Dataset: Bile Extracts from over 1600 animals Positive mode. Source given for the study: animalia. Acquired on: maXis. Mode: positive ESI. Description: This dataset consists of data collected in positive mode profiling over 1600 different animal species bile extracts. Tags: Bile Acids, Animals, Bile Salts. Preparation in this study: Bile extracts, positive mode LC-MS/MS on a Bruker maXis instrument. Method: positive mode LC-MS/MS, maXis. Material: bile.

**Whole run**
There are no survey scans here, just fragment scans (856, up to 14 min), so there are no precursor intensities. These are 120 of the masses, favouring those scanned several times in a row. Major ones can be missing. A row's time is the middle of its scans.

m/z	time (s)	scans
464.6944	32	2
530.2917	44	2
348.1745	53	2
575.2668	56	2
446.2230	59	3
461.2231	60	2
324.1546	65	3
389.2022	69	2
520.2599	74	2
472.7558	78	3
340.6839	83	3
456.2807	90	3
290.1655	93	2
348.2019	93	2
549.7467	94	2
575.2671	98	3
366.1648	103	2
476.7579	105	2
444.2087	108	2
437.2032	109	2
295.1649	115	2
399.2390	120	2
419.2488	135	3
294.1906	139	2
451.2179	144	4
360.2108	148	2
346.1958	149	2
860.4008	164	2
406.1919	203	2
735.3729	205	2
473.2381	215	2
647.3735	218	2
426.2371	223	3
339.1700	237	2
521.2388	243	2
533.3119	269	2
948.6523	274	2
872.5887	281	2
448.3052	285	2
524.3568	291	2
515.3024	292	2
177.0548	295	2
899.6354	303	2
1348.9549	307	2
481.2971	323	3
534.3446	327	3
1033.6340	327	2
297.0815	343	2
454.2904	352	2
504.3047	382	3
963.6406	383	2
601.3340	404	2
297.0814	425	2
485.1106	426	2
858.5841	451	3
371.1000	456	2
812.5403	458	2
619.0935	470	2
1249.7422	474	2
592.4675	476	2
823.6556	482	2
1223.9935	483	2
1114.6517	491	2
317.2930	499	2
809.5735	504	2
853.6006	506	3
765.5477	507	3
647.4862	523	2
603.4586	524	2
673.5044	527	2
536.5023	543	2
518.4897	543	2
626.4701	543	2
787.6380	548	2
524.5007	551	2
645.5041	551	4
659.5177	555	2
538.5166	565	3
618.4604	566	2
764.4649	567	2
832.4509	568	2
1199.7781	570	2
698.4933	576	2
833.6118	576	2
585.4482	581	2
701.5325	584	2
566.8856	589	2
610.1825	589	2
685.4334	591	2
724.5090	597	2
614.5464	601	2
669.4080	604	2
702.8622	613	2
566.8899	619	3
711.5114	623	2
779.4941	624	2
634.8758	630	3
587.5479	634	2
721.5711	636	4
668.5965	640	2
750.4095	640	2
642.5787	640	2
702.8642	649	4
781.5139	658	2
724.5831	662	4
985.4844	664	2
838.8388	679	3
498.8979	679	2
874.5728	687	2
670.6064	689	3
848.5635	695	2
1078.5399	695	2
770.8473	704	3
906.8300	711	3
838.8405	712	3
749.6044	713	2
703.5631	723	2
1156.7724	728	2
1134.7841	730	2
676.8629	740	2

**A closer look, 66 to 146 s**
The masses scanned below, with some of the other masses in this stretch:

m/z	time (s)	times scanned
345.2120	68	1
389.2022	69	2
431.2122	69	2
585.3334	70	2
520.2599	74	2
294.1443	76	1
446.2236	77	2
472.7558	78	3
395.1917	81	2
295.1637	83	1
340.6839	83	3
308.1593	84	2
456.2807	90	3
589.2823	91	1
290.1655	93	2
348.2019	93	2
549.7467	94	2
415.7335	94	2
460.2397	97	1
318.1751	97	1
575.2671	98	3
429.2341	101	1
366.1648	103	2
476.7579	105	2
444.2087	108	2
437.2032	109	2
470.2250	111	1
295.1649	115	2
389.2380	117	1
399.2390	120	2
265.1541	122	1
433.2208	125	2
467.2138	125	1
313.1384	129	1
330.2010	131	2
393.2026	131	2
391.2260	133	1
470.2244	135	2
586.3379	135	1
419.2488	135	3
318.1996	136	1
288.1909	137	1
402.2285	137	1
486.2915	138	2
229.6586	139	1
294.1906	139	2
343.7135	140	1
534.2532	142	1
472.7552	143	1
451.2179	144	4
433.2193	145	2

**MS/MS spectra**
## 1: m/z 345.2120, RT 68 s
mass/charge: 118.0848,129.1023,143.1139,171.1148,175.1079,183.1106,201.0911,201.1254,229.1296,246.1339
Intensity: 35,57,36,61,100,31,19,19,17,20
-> By mass alone: 118.0848 C5H12NO2+.

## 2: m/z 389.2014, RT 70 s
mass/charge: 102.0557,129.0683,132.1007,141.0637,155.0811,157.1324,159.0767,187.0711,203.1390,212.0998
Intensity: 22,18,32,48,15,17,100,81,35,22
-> Ion formula probably C16H29N4O7+. Estimated probability 0.52.
Peaks: 203.1390 C9H19N2O3+; 187.0711 C7H11N2O4+; 159.0767 C6H11N2O3+; 157.1324 C8H17N2O+; 155.0811 C7H11N2O2+; 102.0557 C4H8NO2+

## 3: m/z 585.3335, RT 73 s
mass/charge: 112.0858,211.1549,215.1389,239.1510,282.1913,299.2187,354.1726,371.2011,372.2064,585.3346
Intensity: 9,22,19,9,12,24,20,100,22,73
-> Likely formula C25H44N8O8 ([M+H]+, ion C25H45N8O8+). Estimated probability 0.97. Class: Polypeptides.
Chance of each structure for C25H44N8O8 [M+H]+: 17% CC(C)C(NC(=O)C1CCCN1C(=O)C(CC(=O)O)NC(=O)C(NC(=O)C(N)CCCNC(=N)N)C(C)C)C(=O)O (in silico); 83% not listed
Peaks: 585.3346 C25H45N8O8+ precursor; 354.1726 C10H24N7O7+; 299.2187 C13H27N6O2+; 239.1510 C11H19N4O2+; 215.1389 C10H19N2O3+; 211.1549 C10H19N4O+; 112.0858 C5H10N3+

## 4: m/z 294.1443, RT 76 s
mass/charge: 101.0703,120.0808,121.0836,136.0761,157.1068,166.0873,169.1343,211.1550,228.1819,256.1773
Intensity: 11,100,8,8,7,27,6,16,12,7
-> Likely formula C14H19N3O4 ([M+H]+, ion C14H20N3O4+). Estimated probability 0.92.
Peaks: 169.1343 C9H17N2O+; 166.0873 C9H12NO2+; 136.0761 C8H10NO+; 120.0808 C8H10N+; 101.0703 C4H9N2O+

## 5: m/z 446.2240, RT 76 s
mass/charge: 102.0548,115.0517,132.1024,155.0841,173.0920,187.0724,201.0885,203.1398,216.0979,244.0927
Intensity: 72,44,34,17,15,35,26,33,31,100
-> Likely formula C18H31N5O8 ([M+H]+, ion C18H32N5O8+). Estimated probability 0.96.
Chance of each structure for C18H31N5O8 [M+H]+: 29% CC(C)CC(NC(=O)C(C)NC(=O)C(CCC(=O)O)NC(=O)CNC(=O)CN)C(=O)O; 71% not listed
Peaks: 244.0927 C9H14N3O5+; 216.0979 C8H14N3O4+; 203.1398 C9H19N2O3+; 187.0724 C7H11N2O4+; 173.0920 C7H13N2O3+; 155.0841 C12H11+; 132.1024 C6H14NO2+; 102.0548 C4H8NO2+

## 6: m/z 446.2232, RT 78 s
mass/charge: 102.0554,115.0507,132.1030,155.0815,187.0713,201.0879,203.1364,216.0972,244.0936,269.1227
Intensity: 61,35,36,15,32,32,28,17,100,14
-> Likely formula C18H31N5O8 ([M+H]+, ion C18H32N5O8+). Estimated probability 0.96.
Chance of each structure for C18H31N5O8 [M+H]+: 29% CC(C)CC(NC(=O)C(C)NC(=O)C(CCC(=O)O)NC(=O)CNC(=O)CN)C(=O)O; 71% not listed
Peaks: 244.0936 C9H14N3O5+; 216.0972 C8H14N3O4+; 201.0879 C8H13N2O4+; 187.0713 C7H11N2O4+; 155.0815 C7H11N2O2+; 132.1030 C6H14NO2+; 115.0507 C4H7N2O2+; 102.0554 C4H8NO2+

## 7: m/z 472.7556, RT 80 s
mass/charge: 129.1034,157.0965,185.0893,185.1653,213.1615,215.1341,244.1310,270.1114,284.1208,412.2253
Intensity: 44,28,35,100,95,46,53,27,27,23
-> By mass alone: 129.1034 C6H13N2O+.

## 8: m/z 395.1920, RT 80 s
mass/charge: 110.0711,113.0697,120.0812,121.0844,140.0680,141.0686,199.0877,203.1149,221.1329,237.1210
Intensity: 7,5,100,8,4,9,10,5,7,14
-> Likely formula C18H26N4O6 ([M+H]+, ion C18H27N4O6+). Estimated probability 0.93. Class: Polypeptides.
Chance of each structure for C18H26N4O6 [M+H]+: 20% CC(NC(=O)C(Cc1ccccc1)NC(=O)C(NC(=O)CN)C(C)O)C(=O)O (in silico); 80% not listed
Peaks: 199.0877 C12H11N2O+; 141.0686 C11H9+; 120.0812 C8H10N+; 113.0697 C5H9N2O+; 110.0711 C5H8N3+

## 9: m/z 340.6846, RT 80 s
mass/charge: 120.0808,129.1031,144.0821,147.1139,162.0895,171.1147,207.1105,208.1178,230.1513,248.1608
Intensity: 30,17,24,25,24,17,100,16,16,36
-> By mass alone: 129.1031 C6H13N2O+, 120.0808 C8H10N+. Often a marker: 120.0808 (phenylalanine immonium); isomers are possible.

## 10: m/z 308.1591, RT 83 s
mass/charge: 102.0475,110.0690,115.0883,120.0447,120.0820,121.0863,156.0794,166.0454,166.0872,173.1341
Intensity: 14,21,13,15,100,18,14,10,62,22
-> Formula candidates: C15H22N3O4+ 0.26.

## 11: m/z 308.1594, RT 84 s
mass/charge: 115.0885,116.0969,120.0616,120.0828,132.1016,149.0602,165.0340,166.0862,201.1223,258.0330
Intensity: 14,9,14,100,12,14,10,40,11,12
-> Ion formula probably C15H22N3O4+. Some main peaks are unassigned, so the spectrum may be mixed.

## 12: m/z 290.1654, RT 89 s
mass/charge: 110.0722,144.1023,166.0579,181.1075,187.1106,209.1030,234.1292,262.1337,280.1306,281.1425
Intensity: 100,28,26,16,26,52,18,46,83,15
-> Mass differences fit C2H4 to 262.1337.

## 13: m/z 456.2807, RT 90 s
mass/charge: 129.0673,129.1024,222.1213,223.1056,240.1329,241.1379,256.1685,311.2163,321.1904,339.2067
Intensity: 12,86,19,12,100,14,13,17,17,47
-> Ion formula probably C21H38N5O6+. Estimated probability 0.52.
Peaks: 321.1904 C16H25N4O3+; 311.2163 C13H31N2O6+; 240.1329 C11H18N3O3+; 129.1024 C6H13N2O+

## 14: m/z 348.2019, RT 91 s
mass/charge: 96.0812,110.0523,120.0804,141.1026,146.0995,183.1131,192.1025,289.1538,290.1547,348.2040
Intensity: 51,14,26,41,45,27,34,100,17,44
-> By mass alone: 120.0804 C8H10N+, 96.0812 C6H10N+. Often a marker: 120.0804 (phenylalanine immonium); isomers are possible.

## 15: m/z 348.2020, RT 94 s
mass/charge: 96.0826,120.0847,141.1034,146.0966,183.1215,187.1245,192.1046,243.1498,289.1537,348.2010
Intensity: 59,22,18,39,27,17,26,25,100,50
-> By mass alone: 146.0966 C10H12N+, 141.1034 C7H13N2O+.

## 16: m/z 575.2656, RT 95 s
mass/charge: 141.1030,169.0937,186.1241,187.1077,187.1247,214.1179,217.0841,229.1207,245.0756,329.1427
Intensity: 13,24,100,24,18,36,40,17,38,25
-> By mass alone: 141.1030 C7H13N2O+.

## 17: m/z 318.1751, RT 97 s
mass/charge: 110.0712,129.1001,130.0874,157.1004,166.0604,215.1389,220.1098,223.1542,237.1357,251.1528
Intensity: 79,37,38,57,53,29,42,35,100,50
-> By mass alone: 130.0874 C6H12NO2+.

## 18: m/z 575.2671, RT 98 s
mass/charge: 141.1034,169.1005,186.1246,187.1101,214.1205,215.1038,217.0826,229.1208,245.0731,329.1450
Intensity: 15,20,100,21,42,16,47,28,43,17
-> By mass alone: 141.1034 C7H13N2O+.

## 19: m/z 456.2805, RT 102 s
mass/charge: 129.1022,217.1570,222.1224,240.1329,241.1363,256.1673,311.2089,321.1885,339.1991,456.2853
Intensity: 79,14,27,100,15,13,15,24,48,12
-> Likely formula C21H37N5O6 ([M+H]+, ion C21H38N5O6+). Estimated probability 0.86. Class: Polypeptides.
Chance of each structure: 16% CC(C)C(NC(=O)C(NC(=O)C(CCCCN)NC(=O)C1CCC(=O)N1)C(C)C)C(=O)O as [M+H]+ (in silico); 4% CC(C)C(NC(=O)C(NC(=O)C(CCCCN)NC(=O)C(N)CCC(=O)O)C(C)C)C(=O)O as [M+H-H2O]+ (in silico); 80% not listed
Peaks: 456.2853 C21H38N5O6+ precursor; 240.1329 C11H18N3O3+; 222.1224 C11H16N3O2+; 129.1022 C6H13N2O+

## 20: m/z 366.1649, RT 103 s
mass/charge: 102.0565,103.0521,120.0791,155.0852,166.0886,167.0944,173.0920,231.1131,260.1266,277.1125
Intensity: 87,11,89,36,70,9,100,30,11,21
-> Tentatively Glu-Ala-Phe, CC(NC(=O)C(N)CCC(=O)O)C(=O)NC(Cc1ccccc1)C(=O)O or a related isomer (C17H23N3O6, [M+H]+). Estimated probability 0.52.
Chance of each structure for C17H23N3O6 [M+H]+: 19% Glu-Ala-Phe, CC(NC(=O)C(N)CCC(=O)O)C(=O)NC(Cc1ccccc1)C(=O)O; 9% Ala-Glu-Phe, CC(N)C(=O)NC(CCC(=O)O)C(=O)NC(Cc1ccccc1)C(=O)O; 72% not listed
Peaks: 260.1266 C15H18NO3+; 231.1131 C13H15N2O2+; 173.0920 C7H13N2O3+; 155.0852 C12H11+

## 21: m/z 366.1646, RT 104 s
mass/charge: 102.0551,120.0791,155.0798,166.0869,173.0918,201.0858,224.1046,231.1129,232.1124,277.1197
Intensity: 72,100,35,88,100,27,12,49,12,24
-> Tentatively Glu-Ala-Phe, CC(NC(=O)C(N)CCC(=O)O)C(=O)NC(Cc1ccccc1)C(=O)O or a related isomer (C17H23N3O6, [M+H]+). Estimated probability 0.52.
Chance of each structure for C17H23N3O6 [M+H]+: 19% Glu-Ala-Phe, CC(NC(=O)C(N)CCC(=O)O)C(=O)NC(Cc1ccccc1)C(=O)O; 9% Ala-Glu-Phe, CC(N)C(=O)NC(CCC(=O)O)C(=O)NC(Cc1ccccc1)C(=O)O; 72% not listed
Peaks: 277.1197 C14H17N2O4+ (C3H7NO2 lost); 231.1129 C13H15N2O2+; 201.0858 C8H13N2O4+; 173.0918 C7H13N2O3+; 166.0869 C9H12NO2+; 102.0551 C4H8NO2+

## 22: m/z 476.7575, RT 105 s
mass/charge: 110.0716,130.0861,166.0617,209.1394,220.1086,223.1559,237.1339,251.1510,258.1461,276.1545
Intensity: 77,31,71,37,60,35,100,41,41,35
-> Unknown.

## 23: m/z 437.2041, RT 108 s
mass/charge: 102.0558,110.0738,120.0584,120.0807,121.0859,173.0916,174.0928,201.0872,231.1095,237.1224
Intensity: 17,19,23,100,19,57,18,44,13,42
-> By mass alone: 120.0807 C8H10N+, 102.0558 C4H8NO2+. Often a marker: 120.0807 (phenylalanine immonium); isomers are possible.

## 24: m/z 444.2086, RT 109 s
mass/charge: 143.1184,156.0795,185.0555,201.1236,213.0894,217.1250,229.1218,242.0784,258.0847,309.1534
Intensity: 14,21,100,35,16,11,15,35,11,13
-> Ion formula probably C23H30N3O6+. The call may need more than this one scan. Estimated probability 0.58.
Chance of each structure for C23H29N3O6 [M+H]+: 28% Tyr-Tyr-Val, CC(C)C(NC(=O)C(Cc1ccc(O)cc1)NC(=O)C(N)Cc1ccc(O)cc1)C(=O)O; 72% not listed
Peaks: 229.1218 C15H17O2+; 201.1236 C9H17N2O3+; 185.0555 C7H9N2O4+; 156.0795 C11H10N+; 143.1184 C7H15N2O+

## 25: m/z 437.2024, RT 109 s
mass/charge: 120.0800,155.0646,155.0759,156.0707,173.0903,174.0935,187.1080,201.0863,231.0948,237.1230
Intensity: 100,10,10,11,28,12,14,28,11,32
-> Ion formula probably C20H29N4O7+. Estimated probability 0.52.
Peaks: 237.1230 C12H17N2O3+; 231.0948 C4H15N4O7+; 201.0863 C8H13N2O4+; 187.1080 C8H15N2O3+; 120.0800 C8H10N+

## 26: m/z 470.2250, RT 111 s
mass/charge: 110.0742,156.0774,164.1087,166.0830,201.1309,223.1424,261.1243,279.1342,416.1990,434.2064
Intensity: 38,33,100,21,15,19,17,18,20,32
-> Mass differences fit 2 H2O to 434.2064.

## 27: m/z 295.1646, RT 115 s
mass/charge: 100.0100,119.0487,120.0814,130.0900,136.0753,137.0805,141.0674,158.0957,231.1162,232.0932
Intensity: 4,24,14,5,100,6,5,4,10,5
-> Likely formula C15H22N2O4 ([M+H]+, ion C15H23N2O4+). Estimated probability 0.98. Class: Carboxylic acids and derivatives.
Peaks: 158.0957 C11H12N+; 136.0753 C8H10NO+; 120.0814 C8H10N+; 119.0487 C8H7O+

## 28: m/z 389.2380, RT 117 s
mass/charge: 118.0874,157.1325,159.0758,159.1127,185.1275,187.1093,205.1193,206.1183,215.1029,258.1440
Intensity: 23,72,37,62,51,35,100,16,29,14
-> Ion formula probably C17H33N4O6+. Estimated probability 0.78.
Chance of each structure for C17H32N4O6 [M+H]+: 9% Ala-Leu-Val-Ser, CC(C)CC(NC(=O)C(C)N)C(=O)NC(C(=O)NC(CO)C(=O)O)C(C)C; 4% CCC(C)C(N)C(=O)NC(C)C(=O)NC(CO)C(=O)NC(C(=O)O)C(C)C (in silico); 3% CCC(C)C(NC(=O)C(C)N)C(=O)NC(CO)C(=O)NC(C(=O)O)C(C)C (in silico); 84% not listed
Peaks: 258.1440 C11H20N3O4+; 215.1029 C9H15N2O4+; 206.1183 C12H16NO2+; 205.1193 C8H17N2O4+; 185.1275 C9H17N2O2+; 159.1127 C7H15N2O2+; 159.0758 C6H11N2O3+; 157.1325 C8H17N2O+; 118.0874 C5H12NO2+

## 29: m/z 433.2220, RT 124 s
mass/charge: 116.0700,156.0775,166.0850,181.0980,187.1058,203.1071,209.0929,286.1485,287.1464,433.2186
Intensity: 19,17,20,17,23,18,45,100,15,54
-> By mass alone: 116.0700 C5H10NO2+.

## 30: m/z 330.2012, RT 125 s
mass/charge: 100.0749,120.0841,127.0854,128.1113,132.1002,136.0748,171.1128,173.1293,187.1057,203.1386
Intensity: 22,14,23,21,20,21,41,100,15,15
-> Formula candidates: C15H28N3O5+ 0.10.

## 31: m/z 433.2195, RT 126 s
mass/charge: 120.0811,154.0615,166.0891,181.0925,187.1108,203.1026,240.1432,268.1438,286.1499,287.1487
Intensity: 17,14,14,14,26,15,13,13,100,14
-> By mass alone: 120.0811 C8H10N+. Often a marker: 120.0811 (phenylalanine immonium); isomers are possible.

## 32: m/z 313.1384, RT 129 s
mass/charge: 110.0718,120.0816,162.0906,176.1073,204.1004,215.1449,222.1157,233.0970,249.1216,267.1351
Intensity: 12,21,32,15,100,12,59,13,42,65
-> Ion formula probably C14H21N2O6+. Estimated probability 0.64.
Peaks: 267.1351 C13H19N2O4+ (CH2O2 lost); 249.1216 C13H17N2O3+ (CH2O2 + H2O lost); 204.1004 C12H14NO2+; 176.1073 C11H14NO+; 162.0906 C10H12NO+; 120.0816 C8H10N+

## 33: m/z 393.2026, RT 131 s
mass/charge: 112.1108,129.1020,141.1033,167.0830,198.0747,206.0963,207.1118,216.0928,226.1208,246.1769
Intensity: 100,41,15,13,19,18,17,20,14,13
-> By mass alone: 141.1033 C7H13N2O+, 112.1108 C7H14N+.

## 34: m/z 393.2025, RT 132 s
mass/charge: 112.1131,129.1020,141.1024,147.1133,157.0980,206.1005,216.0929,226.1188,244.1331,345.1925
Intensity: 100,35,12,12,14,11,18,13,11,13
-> By mass alone: 112.1131 C7H14N+. Formula candidates: C20H29N2O6+ 0.09.

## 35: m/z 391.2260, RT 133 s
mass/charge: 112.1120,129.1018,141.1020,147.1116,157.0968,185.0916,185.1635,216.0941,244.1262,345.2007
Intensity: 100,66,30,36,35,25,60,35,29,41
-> By mass alone: 147.1116 C6H15N2O2+, 112.1120 C7H14N+.

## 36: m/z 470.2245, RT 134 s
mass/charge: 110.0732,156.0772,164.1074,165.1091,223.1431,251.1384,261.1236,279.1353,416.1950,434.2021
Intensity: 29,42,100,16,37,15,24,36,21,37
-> Mass differences fit 2 H2O to 434.2021, 3 H2O to 416.1950.

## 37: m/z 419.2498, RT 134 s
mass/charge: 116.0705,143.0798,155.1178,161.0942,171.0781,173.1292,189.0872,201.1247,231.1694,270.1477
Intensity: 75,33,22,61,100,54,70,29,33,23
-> Tentatively CC(C)CC(NC(=O)C(NC(=O)C(NC(=O)C(N)CO)C(C)O)C(C)C)C(=O)O or a related isomer (C18H34N4O7, [M+H]+). Estimated probability 0.50.
Chance of each structure for C18H34N4O7 [M+H]+: 14% CC(C)CC(NC(=O)C(NC(=O)C(NC(=O)C(N)CO)C(C)O)C(C)C)C(=O)O; 4% CCC(C)C(NC(=O)C(NC(=O)C(NC(=O)C(N)CO)C(C)O)C(C)C)C(=O)O (in silico); 82% not listed
Peaks: 270.1477 C17H20NO2+; 231.1694 C11H23N2O3+; 201.1247 C9H17N2O3+; 189.0872 C7H13N2O4+; 173.1292 C8H17N2O2+; 155.1178 C8H15N2O+; 116.0705 C5H10NO2+

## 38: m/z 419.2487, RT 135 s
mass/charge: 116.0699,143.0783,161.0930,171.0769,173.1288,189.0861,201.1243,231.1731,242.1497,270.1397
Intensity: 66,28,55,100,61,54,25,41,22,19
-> Tentatively CC(C)CC(NC(=O)C(NC(=O)C(NC(=O)C(N)CO)C(C)O)C(C)C)C(=O)O or a related isomer (C18H34N4O7, [M+H]+). Estimated probability 0.51.
Chance of each structure for C18H34N4O7 [M+H]+: 14% CC(C)CC(NC(=O)C(NC(=O)C(NC(=O)C(N)CO)C(C)O)C(C)C)C(=O)O; 4% CCC(C)C(NC(=O)C(NC(=O)C(NC(=O)C(N)CO)C(C)O)C(C)C)C(=O)O (in silico); 82% not listed
Peaks: 242.1497 C11H20N3O3+; 231.1731 C16H23O+; 201.1243 C9H17N2O3+; 189.0861 C7H13N2O4+; 173.1288 C8H17N2O2+; 171.0769 C7H11N2O3+; 161.0930 C6H13N2O3+; 116.0699 C5H10NO2+

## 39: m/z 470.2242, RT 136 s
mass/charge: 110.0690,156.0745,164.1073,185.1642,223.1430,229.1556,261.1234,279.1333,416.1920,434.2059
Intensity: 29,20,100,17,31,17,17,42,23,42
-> Mass differences fit 2 H2O to 434.2059, 3 H2O to 416.1920. Formula candidates: C23H33N3NaO6+ 0.09.

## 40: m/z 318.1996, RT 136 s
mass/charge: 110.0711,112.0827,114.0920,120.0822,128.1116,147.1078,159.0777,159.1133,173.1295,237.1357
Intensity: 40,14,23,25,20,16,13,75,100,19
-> Likely formula C14H27N3O5 ([M+H]+, ion C14H28N3O5+). A better scan would help confirm this. Estimated probability 0.70.
Chance of each structure for C14H27N3O5 [M+H]+: 12% Ser-Val-Leu, CC(C)CC(NC(=O)C(NC(=O)C(N)CO)C(C)C)C(=O)O; 5% Ser-Val-Ile, CCC(C)C(NC(=O)C(NC(=O)C(N)CO)C(C)C)C(=O)O; 83% not listed
Peaks: 173.1295 C8H17N2O2+; 159.1133 C7H15N2O2+; 114.0920 C6H12NO+; 110.0711 C5H8N3+

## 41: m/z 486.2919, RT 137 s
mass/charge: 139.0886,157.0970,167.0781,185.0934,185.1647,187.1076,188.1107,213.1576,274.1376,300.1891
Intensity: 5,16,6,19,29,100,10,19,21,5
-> Likely formula C22H39N5O7 ([M+H]+, ion C22H40N5O7+). Estimated probability 0.97. Class: Polypeptides.
Peaks: 187.1076 C8H15N2O3+; 185.1647 C10H21N2O+; 185.0934 C8H13N2O3+; 157.0970 C7H13N2O2+

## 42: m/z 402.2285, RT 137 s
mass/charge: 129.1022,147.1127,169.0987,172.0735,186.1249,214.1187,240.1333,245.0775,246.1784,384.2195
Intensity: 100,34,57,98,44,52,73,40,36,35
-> Mass differences fit H2O to 384.2195.

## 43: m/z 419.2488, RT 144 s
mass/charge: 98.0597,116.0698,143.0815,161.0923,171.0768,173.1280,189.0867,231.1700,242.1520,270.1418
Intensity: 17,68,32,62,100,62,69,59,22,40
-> Tentatively CC(C)CC(NC(=O)C(NC(=O)C(NC(=O)C(N)CO)C(C)O)C(C)C)C(=O)O or a related isomer (C18H34N4O7, [M+H]+). Estimated probability 0.51.
Chance of each structure for C18H34N4O7 [M+H]+: 15% CC(C)CC(NC(=O)C(NC(=O)C(NC(=O)C(N)CO)C(C)O)C(C)C)C(=O)O; 4% CCC(C)C(NC(=O)C(NC(=O)C(NC(=O)C(N)CO)C(C)O)C(C)C)C(=O)O (in silico); 81% not listed
Peaks: 242.1520 C16H20NO+; 231.1700 C11H23N2O3+; 189.0867 C7H13N2O4+; 173.1280 C8H17N2O2+; 171.0768 C7H11N2O3+; 161.0923 C6H13N2O3+; 143.0815 C6H11N2O2+; 116.0698 C5H10NO2+; 98.0597 C5H8NO+

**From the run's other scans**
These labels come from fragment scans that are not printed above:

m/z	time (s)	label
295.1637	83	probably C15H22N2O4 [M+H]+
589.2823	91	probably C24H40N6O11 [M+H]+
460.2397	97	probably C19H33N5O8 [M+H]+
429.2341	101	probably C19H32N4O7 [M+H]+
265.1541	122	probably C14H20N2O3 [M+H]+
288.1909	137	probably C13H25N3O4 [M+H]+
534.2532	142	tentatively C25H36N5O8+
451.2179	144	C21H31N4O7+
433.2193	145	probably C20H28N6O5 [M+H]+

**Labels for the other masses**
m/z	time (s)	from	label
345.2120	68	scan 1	unknown
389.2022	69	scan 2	tentatively C16H29N4O7+
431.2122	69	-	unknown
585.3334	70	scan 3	probably C25H44N8O8 [M+H]+
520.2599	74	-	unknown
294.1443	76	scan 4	probably C14H19N3O4 [M+H]+
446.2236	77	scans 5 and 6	probably C18H31N5O8 [M+H]+
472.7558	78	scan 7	unknown
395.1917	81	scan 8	probably C18H26N4O6 [M+H]+
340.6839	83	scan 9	unknown
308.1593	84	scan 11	tentatively C15H22N3O4+ (the spectrum may be mixed)
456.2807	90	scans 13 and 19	probably C21H37N5O6 [M+H]+
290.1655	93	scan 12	unknown
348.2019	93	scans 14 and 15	unknown
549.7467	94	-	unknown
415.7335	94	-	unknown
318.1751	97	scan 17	unknown
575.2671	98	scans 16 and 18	unknown
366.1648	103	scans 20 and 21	tentatively Glu-Ala-Phe or an isomer, C17H23N3O6 [M+H]+
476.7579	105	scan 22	unknown
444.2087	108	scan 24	tentatively C23H30N3O6+
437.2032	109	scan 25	tentatively C20H29N4O7+
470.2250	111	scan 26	unknown
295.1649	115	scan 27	probably C15H22N2O4 [M+H]+
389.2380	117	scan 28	tentatively C17H33N4O6+
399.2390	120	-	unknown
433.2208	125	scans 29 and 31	unknown
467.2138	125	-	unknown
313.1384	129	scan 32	tentatively C14H21N2O6+
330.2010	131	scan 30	unknown
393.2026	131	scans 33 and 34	unknown
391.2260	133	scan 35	unknown
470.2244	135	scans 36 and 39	unknown
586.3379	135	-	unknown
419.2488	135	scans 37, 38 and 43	tentatively CC(C)CC(NC(=O)C(NC(=O)C(NC(=O)C(N)CO)C(C)O)C(C)C)C(=O)O or an isomer, C18H34N4O7 [M+H]+
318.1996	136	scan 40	probably C14H27N3O5 [M+H]+
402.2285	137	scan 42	unknown
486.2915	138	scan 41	probably C22H39N5O7 [M+H]+
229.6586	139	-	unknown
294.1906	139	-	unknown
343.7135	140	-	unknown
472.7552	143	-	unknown